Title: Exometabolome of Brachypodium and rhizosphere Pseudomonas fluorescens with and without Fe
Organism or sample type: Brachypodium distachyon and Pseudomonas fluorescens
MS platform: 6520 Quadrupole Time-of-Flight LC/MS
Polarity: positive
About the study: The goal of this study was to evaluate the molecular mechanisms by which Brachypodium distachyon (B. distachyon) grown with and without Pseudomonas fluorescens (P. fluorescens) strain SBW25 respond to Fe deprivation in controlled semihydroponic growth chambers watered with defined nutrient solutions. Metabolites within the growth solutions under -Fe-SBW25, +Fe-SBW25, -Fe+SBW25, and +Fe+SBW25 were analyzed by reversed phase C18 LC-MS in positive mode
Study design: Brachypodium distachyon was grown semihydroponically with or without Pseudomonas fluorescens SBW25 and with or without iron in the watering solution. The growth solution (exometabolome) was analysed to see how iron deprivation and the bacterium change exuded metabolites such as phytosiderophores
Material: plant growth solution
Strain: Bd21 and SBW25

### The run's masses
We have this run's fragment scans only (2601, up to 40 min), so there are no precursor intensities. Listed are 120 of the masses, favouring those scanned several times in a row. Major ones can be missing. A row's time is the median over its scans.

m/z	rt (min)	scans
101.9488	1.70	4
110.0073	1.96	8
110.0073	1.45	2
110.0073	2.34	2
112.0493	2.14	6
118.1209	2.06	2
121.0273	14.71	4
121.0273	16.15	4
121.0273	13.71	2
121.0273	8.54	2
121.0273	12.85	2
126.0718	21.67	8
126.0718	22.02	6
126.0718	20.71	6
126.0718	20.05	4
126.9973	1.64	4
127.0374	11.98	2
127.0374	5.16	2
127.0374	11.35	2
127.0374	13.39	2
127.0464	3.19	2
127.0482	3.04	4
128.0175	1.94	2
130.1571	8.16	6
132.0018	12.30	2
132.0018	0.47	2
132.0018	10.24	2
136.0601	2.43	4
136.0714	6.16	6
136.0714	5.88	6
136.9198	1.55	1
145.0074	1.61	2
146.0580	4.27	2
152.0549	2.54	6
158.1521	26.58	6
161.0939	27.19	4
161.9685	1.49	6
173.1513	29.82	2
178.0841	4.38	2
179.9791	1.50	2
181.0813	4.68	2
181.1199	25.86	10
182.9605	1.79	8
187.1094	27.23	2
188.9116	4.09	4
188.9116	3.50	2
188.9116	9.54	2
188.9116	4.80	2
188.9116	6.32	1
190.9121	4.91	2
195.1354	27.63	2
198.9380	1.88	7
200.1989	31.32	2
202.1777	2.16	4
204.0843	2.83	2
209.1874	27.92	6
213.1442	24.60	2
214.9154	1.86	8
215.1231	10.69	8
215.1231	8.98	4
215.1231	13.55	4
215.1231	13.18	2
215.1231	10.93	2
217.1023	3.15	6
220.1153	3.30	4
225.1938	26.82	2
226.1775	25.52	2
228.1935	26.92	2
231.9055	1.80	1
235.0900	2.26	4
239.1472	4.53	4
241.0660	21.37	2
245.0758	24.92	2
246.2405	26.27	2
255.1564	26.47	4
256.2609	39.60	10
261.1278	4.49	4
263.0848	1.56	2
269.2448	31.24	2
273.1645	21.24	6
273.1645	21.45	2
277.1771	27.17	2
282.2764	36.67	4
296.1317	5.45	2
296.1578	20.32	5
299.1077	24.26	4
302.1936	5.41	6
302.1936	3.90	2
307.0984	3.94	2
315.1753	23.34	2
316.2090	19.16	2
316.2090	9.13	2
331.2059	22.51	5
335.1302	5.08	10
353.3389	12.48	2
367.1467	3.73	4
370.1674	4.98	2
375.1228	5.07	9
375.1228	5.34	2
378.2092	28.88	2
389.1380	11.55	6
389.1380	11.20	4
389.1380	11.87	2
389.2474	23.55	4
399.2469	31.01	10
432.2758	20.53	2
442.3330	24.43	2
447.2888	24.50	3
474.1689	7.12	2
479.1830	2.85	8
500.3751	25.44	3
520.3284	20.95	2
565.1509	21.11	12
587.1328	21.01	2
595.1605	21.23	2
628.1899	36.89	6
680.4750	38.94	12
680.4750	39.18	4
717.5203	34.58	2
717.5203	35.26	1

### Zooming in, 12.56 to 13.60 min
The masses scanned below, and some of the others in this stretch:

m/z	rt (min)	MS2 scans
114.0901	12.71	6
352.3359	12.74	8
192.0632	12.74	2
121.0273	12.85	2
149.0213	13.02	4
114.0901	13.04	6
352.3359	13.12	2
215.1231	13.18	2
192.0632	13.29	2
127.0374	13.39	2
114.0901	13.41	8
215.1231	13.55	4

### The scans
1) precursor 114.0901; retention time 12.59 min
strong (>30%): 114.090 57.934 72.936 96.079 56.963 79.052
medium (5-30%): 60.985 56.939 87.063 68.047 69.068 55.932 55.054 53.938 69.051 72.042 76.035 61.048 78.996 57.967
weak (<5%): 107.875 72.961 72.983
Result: Composition C6H12NO+; not identified further. A better scan would help confirm this. Much of the strong signal is not assigned to this ion.

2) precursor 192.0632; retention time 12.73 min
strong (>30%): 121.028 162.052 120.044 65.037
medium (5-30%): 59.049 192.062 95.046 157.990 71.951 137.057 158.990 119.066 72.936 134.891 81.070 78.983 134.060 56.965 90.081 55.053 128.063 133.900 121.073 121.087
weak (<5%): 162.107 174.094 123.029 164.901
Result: Ion formula probably C10H10NO3+. A better scan would help confirm this.

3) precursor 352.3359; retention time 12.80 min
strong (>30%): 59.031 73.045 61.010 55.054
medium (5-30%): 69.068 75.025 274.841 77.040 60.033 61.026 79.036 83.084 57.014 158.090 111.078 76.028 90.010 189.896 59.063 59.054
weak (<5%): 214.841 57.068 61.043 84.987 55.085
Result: Fragments with one fitting formula: 69.068 C5H9+, 55.054 C4H7+.

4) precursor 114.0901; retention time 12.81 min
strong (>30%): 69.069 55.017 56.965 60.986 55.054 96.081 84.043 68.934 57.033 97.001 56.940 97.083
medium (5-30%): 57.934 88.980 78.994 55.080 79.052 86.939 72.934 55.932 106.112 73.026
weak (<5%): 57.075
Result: Likely formula C6H11NO ([M+H]+, ion C6H12NO+). Much of the strong signal is not assigned to this ion.

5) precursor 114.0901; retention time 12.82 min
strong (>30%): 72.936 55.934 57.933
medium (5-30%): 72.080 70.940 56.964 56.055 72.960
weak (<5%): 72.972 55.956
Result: Likely inorganic or metal-containing ion. Confidence 0.80.

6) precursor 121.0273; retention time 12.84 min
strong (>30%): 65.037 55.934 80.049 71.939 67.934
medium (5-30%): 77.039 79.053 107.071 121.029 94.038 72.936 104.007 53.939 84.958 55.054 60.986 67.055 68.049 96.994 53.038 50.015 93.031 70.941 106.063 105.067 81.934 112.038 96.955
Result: Likely formula C7H4O2 ([M+H]+, ion C7H5O2+). Much of the strong signal is not assigned to this ion.

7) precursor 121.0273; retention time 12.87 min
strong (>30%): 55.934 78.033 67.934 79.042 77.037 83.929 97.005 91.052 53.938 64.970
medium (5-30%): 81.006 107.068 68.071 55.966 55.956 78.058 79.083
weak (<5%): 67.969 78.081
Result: Ion formula probably C7H5O2+. A better scan would help confirm this. Much of the strong signal is not assigned to this ion.

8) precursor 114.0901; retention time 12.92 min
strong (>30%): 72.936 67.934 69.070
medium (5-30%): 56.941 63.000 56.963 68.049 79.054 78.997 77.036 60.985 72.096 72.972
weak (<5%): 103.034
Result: Composition C6H12NO+; not identified further. A better scan would help confirm this. Much of the strong signal is not assigned to this ion.

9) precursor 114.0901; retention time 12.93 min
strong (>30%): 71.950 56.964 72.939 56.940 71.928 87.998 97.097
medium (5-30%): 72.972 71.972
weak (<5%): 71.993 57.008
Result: Ion formula probably C6H12NO+. A better scan would help confirm this. Much of the strong signal is not assigned to this ion.

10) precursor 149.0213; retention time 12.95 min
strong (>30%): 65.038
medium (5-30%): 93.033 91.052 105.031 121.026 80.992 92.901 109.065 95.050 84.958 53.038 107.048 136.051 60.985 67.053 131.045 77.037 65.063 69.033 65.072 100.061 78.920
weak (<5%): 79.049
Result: Ion formula probably C8H5O3+.

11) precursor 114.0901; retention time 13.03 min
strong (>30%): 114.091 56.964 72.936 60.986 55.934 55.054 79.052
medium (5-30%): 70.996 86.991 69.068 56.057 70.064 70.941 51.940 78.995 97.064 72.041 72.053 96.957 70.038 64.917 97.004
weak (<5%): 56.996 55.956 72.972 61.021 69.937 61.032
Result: Likely formula C6H11NO ([M+H]+, ion C6H12NO+). Much of the strong signal is not assigned to this ion.

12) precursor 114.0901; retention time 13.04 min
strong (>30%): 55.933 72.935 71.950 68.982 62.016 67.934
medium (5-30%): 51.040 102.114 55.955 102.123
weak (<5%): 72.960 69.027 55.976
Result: Ion formula probably C6H12NO+. A better scan would help confirm this. Much of the strong signal is not assigned to this ion.

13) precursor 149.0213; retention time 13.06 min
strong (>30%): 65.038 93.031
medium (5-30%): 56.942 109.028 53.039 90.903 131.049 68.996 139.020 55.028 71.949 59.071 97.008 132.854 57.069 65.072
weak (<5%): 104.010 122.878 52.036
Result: Ion formula probably C8H5O3+. A better scan would help confirm this.

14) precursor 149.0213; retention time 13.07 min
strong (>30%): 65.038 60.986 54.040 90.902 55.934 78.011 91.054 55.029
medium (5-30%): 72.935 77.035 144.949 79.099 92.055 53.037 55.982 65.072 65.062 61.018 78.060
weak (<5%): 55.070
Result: Ion formula probably C8H5O3+. A better scan would help confirm this. Much of the strong signal is not assigned to this ion.

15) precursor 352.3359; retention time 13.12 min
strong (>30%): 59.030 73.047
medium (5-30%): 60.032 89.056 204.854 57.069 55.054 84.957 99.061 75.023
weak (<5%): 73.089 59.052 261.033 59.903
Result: Fragments with one fitting formula: 57.069 C4H9+, 55.054 C4H7+.

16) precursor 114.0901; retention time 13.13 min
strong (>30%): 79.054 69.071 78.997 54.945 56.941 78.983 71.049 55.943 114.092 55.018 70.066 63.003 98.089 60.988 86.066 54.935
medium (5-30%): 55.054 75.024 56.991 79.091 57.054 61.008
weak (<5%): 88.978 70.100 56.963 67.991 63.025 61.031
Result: Ion formula probably C6H12NO+. Much of the strong signal is not assigned to this ion.

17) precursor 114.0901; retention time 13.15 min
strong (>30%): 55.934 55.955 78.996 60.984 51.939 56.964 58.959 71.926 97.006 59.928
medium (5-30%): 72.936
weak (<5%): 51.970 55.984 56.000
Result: Ion formula probably C6H12NO+. A better scan would help confirm this. Much of the strong signal is not assigned to this ion.

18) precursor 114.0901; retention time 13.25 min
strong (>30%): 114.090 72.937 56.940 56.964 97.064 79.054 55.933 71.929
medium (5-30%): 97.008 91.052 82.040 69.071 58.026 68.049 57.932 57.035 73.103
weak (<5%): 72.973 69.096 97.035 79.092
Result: Ion formula probably C6H12NO+. Much of the strong signal is not assigned to this ion.

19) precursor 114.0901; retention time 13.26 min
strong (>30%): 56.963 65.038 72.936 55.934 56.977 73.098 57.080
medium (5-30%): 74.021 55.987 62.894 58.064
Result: Ion formula probably C6H12NO+. Much of the strong signal is not assigned to this ion.

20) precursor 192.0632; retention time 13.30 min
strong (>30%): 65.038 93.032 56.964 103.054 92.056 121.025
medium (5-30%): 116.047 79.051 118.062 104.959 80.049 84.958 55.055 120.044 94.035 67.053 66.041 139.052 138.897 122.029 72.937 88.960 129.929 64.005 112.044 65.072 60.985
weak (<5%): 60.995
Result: Ion formula probably C10H10NO3+. A better scan would help confirm this. Much of the strong signal is not assigned to this ion.

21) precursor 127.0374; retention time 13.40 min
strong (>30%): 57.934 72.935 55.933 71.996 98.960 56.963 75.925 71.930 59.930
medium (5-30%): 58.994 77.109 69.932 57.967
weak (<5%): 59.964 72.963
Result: Ion formula probably C6H7O3+. A better scan would help confirm this. Much of the strong signal is not assigned to this ion.

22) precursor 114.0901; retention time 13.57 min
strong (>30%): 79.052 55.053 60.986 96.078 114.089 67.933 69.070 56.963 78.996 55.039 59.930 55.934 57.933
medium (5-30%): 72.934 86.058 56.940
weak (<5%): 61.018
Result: Composition C6H12NO+; not identified further. A better scan would help confirm this. Much of the strong signal is not assigned to this ion.

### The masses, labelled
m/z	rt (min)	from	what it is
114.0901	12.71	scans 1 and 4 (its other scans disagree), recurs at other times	probably C6H11NO [M+H]+ (the spectrum may be mixed) (perhaps background, or a peak's tail)
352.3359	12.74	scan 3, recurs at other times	unknown (perhaps background, or a peak's tail)
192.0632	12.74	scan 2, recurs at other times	tentatively C10H10NO3+ (perhaps background, or a peak's tail)
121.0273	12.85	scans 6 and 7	probably C7H4O2 [M+H]+ (the spectrum may be mixed)
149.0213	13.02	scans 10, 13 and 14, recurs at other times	tentatively C8H5O3+ (perhaps background, or a peak's tail)
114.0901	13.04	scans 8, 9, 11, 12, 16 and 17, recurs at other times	probably C6H11NO [M+H]+ (the spectrum may be mixed) (perhaps background, or a peak's tail)
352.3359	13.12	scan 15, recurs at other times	unknown (perhaps background, or a peak's tail)
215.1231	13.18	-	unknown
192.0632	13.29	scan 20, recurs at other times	tentatively C10H10NO3+ (the spectrum may be mixed) (perhaps background, or a peak's tail)
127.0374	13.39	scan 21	tentatively C6H7O3+ (the spectrum may be mixed)
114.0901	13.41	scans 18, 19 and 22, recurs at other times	tentatively C6H12NO+ (the spectrum may be mixed) (perhaps background, or a peak's tail)
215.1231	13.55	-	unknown